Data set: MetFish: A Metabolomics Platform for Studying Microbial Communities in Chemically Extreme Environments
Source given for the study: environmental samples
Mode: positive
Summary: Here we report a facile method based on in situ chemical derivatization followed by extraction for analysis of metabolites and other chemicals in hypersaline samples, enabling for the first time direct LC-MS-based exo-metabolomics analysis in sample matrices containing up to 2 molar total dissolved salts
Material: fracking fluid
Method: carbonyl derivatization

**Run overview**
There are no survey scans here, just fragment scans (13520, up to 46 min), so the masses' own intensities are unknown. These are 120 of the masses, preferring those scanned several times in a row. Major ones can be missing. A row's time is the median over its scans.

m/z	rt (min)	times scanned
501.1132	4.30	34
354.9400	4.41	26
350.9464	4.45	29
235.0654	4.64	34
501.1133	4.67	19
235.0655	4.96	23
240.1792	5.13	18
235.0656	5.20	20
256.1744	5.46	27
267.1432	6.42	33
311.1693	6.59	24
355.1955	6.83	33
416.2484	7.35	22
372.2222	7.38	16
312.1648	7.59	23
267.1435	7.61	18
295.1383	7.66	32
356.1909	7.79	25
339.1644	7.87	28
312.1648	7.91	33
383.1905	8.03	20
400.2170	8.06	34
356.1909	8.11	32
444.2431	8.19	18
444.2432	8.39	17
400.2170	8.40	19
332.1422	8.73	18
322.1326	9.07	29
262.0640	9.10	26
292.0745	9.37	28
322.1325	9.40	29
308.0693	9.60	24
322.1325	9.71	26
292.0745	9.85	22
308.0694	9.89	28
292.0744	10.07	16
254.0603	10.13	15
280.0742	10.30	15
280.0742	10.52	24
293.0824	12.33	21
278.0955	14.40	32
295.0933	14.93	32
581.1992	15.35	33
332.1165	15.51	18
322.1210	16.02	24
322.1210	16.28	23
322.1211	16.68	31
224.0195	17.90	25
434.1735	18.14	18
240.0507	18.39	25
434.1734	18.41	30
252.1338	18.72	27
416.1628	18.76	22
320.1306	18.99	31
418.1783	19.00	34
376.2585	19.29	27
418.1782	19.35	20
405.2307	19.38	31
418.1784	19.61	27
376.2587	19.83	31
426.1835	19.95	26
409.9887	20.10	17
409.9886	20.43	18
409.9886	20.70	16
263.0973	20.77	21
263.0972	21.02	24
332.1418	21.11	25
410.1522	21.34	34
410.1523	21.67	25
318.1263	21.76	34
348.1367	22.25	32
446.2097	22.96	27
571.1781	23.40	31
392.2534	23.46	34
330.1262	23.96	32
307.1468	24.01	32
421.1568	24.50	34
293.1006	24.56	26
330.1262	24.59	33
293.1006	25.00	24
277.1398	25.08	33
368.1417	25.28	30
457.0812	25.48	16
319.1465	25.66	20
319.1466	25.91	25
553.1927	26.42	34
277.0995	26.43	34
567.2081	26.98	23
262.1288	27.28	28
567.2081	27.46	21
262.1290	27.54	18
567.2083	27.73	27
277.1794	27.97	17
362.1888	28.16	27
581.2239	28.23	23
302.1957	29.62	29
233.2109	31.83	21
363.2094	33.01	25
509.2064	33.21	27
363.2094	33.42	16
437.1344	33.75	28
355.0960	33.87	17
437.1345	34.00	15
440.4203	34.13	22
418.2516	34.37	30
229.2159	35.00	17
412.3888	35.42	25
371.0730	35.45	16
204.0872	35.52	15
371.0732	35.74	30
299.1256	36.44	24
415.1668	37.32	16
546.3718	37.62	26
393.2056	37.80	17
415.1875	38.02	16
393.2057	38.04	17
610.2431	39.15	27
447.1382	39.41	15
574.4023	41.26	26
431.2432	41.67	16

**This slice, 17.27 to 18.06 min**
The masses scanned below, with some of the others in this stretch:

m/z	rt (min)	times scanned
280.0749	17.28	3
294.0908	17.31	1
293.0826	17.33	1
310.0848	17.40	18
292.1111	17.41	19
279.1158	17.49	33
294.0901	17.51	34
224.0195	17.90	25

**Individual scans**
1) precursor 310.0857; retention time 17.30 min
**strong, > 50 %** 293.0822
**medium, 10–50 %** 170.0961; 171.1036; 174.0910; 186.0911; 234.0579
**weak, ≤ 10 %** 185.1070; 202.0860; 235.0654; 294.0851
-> Reads as calcium adduct ion (CaC9H21N3O4Cl+).

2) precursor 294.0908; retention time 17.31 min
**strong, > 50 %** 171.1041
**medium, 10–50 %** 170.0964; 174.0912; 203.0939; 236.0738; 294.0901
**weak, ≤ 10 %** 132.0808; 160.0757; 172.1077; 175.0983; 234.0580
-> C13H16N3O3S+; most likely C13H15N3O3S as [M+H]+. No structure assigned.
Peak assignments: m/z 294.0901 C13H16N3O3S+ (precursor); m/z 234.0580 C12H12NO2S+ loss of CH4N2O; m/z 160.0757 C10H10NO+; m/z 132.0808 C9H10N+
Candidates for C13H15N3O3S [M+H]+, with the chance of each: CN(C)c1cccc2c(S(=O)(=O)NNC=O)cccc12 (in silico), p=13%; not listed, p=87%

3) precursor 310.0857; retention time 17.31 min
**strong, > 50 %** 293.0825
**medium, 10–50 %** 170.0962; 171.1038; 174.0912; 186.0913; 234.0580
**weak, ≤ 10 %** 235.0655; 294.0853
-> Reads as calcium adduct ion (CaC9H21N3O4Cl+).

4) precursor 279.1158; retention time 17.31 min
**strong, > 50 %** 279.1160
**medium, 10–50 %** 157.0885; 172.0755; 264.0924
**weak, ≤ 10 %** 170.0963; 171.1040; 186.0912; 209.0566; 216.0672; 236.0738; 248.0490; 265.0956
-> [M+H]+ of C14H18N2O2S; a weak lead is 5-(dimethylamino)-N,N-dimethylnaphthalene-1-sulfonamide, CN(C)c1cccc2c(S(=O)(=O)N(C)C)cccc12 or something close to it.
Peak assignments: m/z 279.1160 C14H19N2O2S+ (precursor); m/z 186.0912 C12H12NO+ loss of C2H7NOS; m/z 172.0755 C11H10NO+
Candidates for C14H18N2O2S [M+H]+, with the chance of each: 5-(dimethylamino)-N,N-dimethylnaphthalene-1-sulfonamide, CN(C)c1cccc2c(S(=O)(=O)N(C)C)cccc12, p=18%; 5-(dimethylamino)-N-ethylnaphthalene-1-sulfonamide, CCNS(=O)(=O)c1cccc2c(N(C)C)cccc12, p=18%; not listed, p=64%

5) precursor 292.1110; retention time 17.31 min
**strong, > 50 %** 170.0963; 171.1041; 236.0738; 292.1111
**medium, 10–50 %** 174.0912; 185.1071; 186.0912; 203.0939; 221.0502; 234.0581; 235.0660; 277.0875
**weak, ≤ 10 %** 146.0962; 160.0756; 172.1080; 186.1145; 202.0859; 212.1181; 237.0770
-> [M+H]+ of C14H17N3O2S; best candidate, uncertain: CC=NNS(=O)(=O)c1cccc2c(N(C)C)cccc12.
Peak assignments: m/z 292.1111 C14H18N3O2S+ (precursor); m/z 234.0581 C12H12NO2S+ loss of C2H6N2; m/z 212.1181 C13H14N3+ loss of CH4O2S; m/z 202.0859 C12H12NO2+ loss of C2H6N2S; m/z 186.0912 C12H12NO+; m/z 185.1071 C12H13N2+; m/z 160.0756 C10H10NO+; m/z 146.0962 C10H12N+
Candidates for C14H17N3O2S [M+H]+, with the chance of each: CC=NNS(=O)(=O)c1cccc2c(N(C)C)cccc12, p=53%; not listed, p=47%

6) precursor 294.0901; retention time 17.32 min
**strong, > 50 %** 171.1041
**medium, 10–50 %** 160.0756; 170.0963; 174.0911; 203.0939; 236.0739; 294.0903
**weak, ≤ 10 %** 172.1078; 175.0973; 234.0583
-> C13H16N3O3S+; most likely C13H15N3O3S as [M+H]+. No structure assigned. Class: Naphthalenes.
Peak assignments: m/z 294.0903 C13H16N3O3S+ (precursor); m/z 234.0583 C12H12NO2S+ loss of CH4N2O; m/z 160.0756 C10H10NO+
Candidates for C13H15N3O3S [M+H]+, with the chance of each: CN(C)c1cccc2c(S(=O)(=O)NNC=O)cccc12 (in silico), p=13%; not listed, p=87%

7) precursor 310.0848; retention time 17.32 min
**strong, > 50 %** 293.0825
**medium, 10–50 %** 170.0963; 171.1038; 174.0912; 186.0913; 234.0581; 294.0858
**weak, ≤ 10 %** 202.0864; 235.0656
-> Reads as calcium adduct ion (CaC9H21N3O4Cl+).

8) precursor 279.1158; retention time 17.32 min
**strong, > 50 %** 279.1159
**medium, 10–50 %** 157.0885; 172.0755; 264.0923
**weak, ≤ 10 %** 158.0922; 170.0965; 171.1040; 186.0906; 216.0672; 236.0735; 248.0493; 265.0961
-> [M+H]+ of C14H18N2O2S; a weak lead is 5-(dimethylamino)-N,N-dimethylnaphthalene-1-sulfonamide, CN(C)c1cccc2c(S(=O)(=O)N(C)C)cccc12 or something close to it. Class: Naphthalenes.
Peak assignments: m/z 279.1159 C14H19N2O2S+ (precursor); m/z 186.0906 C12H12NO+ loss of C2H7NOS; m/z 172.0755 C11H10NO+
Candidates for C14H18N2O2S [M+H]+, with the chance of each: 5-(dimethylamino)-N,N-dimethylnaphthalene-1-sulfonamide, CN(C)c1cccc2c(S(=O)(=O)N(C)C)cccc12, p=18%; 5-(dimethylamino)-N-ethylnaphthalene-1-sulfonamide, CCNS(=O)(=O)c1cccc2c(N(C)C)cccc12, p=18%; not listed, p=64%

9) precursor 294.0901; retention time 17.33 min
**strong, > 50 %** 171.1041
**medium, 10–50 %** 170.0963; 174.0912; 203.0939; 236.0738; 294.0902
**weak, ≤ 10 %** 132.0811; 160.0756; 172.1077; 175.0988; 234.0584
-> C13H16N3O3S+; most likely C13H15N3O3S as [M+H]+. No structure assigned.
Peak assignments: m/z 294.0902 C13H16N3O3S+ (precursor); m/z 234.0584 C12H12NO2S+ loss of CH4N2O; m/z 160.0756 C10H10NO+; m/z 132.0811 C9H10N+
Candidates for C13H15N3O3S [M+H]+, with the chance of each: CN(C)c1cccc2c(S(=O)(=O)NNC=O)cccc12 (in silico), p=13%; not listed, p=87%

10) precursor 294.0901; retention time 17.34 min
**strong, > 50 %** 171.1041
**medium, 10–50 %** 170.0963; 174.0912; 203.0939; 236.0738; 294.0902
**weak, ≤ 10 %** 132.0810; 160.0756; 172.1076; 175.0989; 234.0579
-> C13H16N3O3S+; most likely C13H15N3O3S as [M+H]+. No structure assigned.
Peak assignments: m/z 294.0902 C13H16N3O3S+ (precursor); m/z 234.0579 C12H12NO2S+ loss of CH4N2O; m/z 160.0756 C10H10NO+; m/z 132.0810 C9H10N+
Candidates for C13H15N3O3S [M+H]+, with the chance of each: CN(C)c1cccc2c(S(=O)(=O)NNC=O)cccc12 (in silico), p=13%; not listed, p=87%

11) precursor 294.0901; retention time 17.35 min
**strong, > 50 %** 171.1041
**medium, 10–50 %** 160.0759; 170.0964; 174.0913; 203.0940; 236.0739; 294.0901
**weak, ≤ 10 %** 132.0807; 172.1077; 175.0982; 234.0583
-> C13H16N3O3S+; most likely C13H15N3O3S as [M+H]+. No structure assigned. Class: Naphthalenes.
Peak assignments: m/z 294.0901 C13H16N3O3S+ (precursor); m/z 234.0583 C12H12NO2S+ loss of CH4N2O; m/z 160.0759 C10H10NO+; m/z 132.0807 C9H10N+
Candidates for C13H15N3O3S [M+H]+, with the chance of each: CN(C)c1cccc2c(S(=O)(=O)NNC=O)cccc12 (in silico), p=13%; not listed, p=87%

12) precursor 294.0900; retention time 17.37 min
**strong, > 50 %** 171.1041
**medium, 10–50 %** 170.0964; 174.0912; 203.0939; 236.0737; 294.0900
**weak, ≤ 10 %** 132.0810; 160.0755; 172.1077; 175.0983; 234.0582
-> C13H16N3O3S+; most likely C13H15N3O3S as [M+H]+. No structure assigned. Class: Naphthalenes.
Peak assignments: m/z 294.0900 C13H16N3O3S+ (precursor); m/z 234.0582 C12H12NO2S+ loss of CH4N2O; m/z 160.0755 C10H10NO+; m/z 132.0810 C9H10N+
Candidates for C13H15N3O3S [M+H]+, with the chance of each: CN(C)c1cccc2c(S(=O)(=O)NNC=O)cccc12 (in silico), p=13%; not listed, p=87%

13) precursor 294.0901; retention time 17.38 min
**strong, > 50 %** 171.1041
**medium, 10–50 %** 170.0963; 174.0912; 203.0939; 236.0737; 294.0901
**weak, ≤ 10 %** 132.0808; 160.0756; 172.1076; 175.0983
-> C13H16N3O3S+; most likely C13H15N3O3S as [M+H]+. No structure assigned.
Peak assignments: m/z 294.0901 C13H16N3O3S+ (precursor); m/z 160.0756 C10H10NO+; m/z 132.0808 C9H10N+
Candidates for C13H15N3O3S [M+H]+, with the chance of each: CN(C)c1cccc2c(S(=O)(=O)NNC=O)cccc12 (in silico), p=13%; not listed, p=87%

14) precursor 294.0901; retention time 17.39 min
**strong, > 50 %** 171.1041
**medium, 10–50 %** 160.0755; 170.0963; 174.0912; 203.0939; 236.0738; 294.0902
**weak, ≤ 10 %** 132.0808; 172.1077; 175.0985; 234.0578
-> C13H16N3O3S+; most likely C13H15N3O3S as [M+H]+. No structure assigned.
Peak assignments: m/z 294.0902 C13H16N3O3S+ (precursor); m/z 234.0578 C12H12NO2S+ loss of CH4N2O; m/z 160.0755 C10H10NO+; m/z 132.0808 C9H10N+
Candidates for C13H15N3O3S [M+H]+, with the chance of each: CN(C)c1cccc2c(S(=O)(=O)NNC=O)cccc12 (in silico), p=13%; not listed, p=87%

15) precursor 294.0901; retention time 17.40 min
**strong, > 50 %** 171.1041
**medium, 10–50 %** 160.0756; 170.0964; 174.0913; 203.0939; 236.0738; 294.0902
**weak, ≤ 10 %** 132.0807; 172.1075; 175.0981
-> C13H16N3O3S+; most likely C13H15N3O3S as [M+H]+. No structure assigned.
Peak assignments: m/z 294.0902 C13H16N3O3S+ (precursor); m/z 160.0756 C10H10NO+; m/z 132.0807 C9H10N+
Candidates for C13H15N3O3S [M+H]+, with the chance of each: CN(C)c1cccc2c(S(=O)(=O)NNC=O)cccc12 (in silico), p=13%; not listed, p=87%

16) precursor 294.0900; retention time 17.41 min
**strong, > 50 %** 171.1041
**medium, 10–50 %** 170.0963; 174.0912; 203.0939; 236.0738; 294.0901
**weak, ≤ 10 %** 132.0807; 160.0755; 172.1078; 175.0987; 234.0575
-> C13H16N3O3S+; most likely C13H15N3O3S as [M+H]+. No structure assigned.
Peak assignments: m/z 294.0901 C13H16N3O3S+ (precursor); m/z 234.0575 C12H12NO2S+ loss of CH4N2O; m/z 160.0755 C10H10NO+; m/z 132.0807 C9H10N+
Candidates for C13H15N3O3S [M+H]+, with the chance of each: CN(C)c1cccc2c(S(=O)(=O)NNC=O)cccc12 (in silico), p=13%; not listed, p=87%

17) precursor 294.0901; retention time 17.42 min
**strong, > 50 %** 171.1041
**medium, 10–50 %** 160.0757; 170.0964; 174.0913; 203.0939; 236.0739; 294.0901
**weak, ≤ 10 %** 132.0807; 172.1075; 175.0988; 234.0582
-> C13H16N3O3S+; most likely C13H15N3O3S as [M+H]+. No structure assigned.
Peak assignments: m/z 294.0901 C13H16N3O3S+ (precursor); m/z 234.0582 C12H12NO2S+ loss of CH4N2O; m/z 160.0757 C10H10NO+; m/z 132.0807 C9H10N+
Candidates for C13H15N3O3S [M+H]+, with the chance of each: CN(C)c1cccc2c(S(=O)(=O)NNC=O)cccc12 (in silico), p=13%; not listed, p=87%

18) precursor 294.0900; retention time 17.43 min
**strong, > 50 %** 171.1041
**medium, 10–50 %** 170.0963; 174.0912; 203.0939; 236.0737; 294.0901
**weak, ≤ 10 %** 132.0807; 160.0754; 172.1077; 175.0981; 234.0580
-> C13H16N3O3S+; most likely C13H15N3O3S as [M+H]+. No structure assigned.
Peak assignments: m/z 294.0901 C13H16N3O3S+ (precursor); m/z 234.0580 C12H12NO2S+ loss of CH4N2O; m/z 160.0754 C10H10NO+; m/z 132.0807 C9H10N+
Candidates for C13H15N3O3S [M+H]+, with the chance of each: CN(C)c1cccc2c(S(=O)(=O)NNC=O)cccc12 (in silico), p=13%; not listed, p=87%

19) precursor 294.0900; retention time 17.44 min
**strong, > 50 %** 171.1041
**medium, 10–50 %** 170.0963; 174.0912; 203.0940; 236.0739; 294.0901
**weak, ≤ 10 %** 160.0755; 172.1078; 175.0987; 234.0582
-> C13H16N3O3S+; most likely C13H15N3O3S as [M+H]+. No structure assigned.
Peak assignments: m/z 294.0901 C13H16N3O3S+ (precursor); m/z 234.0582 C12H12NO2S+ loss of CH4N2O; m/z 160.0755 C10H10NO+
Candidates for C13H15N3O3S [M+H]+, with the chance of each: CN(C)c1cccc2c(S(=O)(=O)NNC=O)cccc12 (in silico), p=13%; not listed, p=87%

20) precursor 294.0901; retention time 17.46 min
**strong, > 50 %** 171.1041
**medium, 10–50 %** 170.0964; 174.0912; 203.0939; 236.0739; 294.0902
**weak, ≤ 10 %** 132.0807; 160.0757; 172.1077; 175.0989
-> C13H16N3O3S+; most likely C13H15N3O3S as [M+H]+. No structure assigned.
Peak assignments: m/z 294.0902 C13H16N3O3S+ (precursor); m/z 160.0757 C10H10NO+; m/z 132.0807 C9H10N+
Candidates for C13H15N3O3S [M+H]+, with the chance of each: CN(C)c1cccc2c(S(=O)(=O)NNC=O)cccc12 (in silico), p=13%; not listed, p=87%

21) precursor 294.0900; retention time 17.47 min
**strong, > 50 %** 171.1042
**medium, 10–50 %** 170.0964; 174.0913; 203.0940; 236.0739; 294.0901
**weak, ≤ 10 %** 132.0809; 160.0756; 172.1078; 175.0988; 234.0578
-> C13H16N3O3S+; most likely C13H15N3O3S as [M+H]+. No structure assigned.
Peak assignments: m/z 294.0901 C13H16N3O3S+ (precursor); m/z 234.0578 C12H12NO2S+ loss of CH4N2O; m/z 160.0756 C10H10NO+; m/z 132.0809 C9H10N+
Candidates for C13H15N3O3S [M+H]+, with the chance of each: CN(C)c1cccc2c(S(=O)(=O)NNC=O)cccc12 (in silico), p=13%; not listed, p=87%

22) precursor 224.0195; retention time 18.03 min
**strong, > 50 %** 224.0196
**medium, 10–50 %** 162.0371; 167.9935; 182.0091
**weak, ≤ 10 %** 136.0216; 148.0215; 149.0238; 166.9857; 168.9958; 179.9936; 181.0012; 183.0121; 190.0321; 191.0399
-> Likely 1-(1,3-benzothiazol-2-ylsulfanyl)propan-2-one, CC(=O)CSc1nc2ccccc2s1 (C10H9NOS2, [M+H]+).
Peak assignments: m/z 224.0196 C10H10NOS2+ (precursor); m/z 190.0321 C10H8NOS+ loss of H2S; m/z 182.0091 C8H8NS2+ loss of C2H2O; m/z 179.9936 C8H6NS2+ loss of C2H4O; m/z 167.9935 C7H6NS2+ loss of C3H4O; m/z 162.0371 C9H8NS+ loss of CH2OS; m/z 148.0215 C8H6NS+ loss of C2H4OS; m/z 136.0216 C7H6NS+ loss of C3H4OS
Candidates for C10H9NOS2 [M+H]+, with the chance of each: 1-(1,3-benzothiazol-2-ylsulfanyl)propan-2-one, CC(=O)CSc1nc2ccccc2s1, p=76%; not listed, p=24%

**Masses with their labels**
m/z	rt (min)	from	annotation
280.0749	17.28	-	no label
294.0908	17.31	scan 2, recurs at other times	probably C13H15N3O3S [M+H]+ (perhaps background, or a peak's tail)
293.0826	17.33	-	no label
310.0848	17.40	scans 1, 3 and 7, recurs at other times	probably a calcium adduct ion (perhaps background, or a peak's tail)
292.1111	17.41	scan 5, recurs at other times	tentatively CC=NNS(=O)(=O)c1cccc2c(N(C)C)cccc12, C14H17N3O2S [M+H]+ (perhaps background, or a peak's tail)
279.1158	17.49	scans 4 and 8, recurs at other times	tentatively 5-(dimethylamino)-N,N-dimethylnaphthalene-1-sulfonamide or an isomer, C14H18N2O2S [M+H]+ (perhaps background, or a peak's tail)
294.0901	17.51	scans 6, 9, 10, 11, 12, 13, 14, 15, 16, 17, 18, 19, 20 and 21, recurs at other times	probably C13H15N3O3S [M+H]+ (perhaps background, or a peak's tail)
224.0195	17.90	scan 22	likely 1-(1,3-benzothiazol-2-ylsulfanyl)propan-2-one, C10H9NOS2 [M+H]+, usually a lab contaminant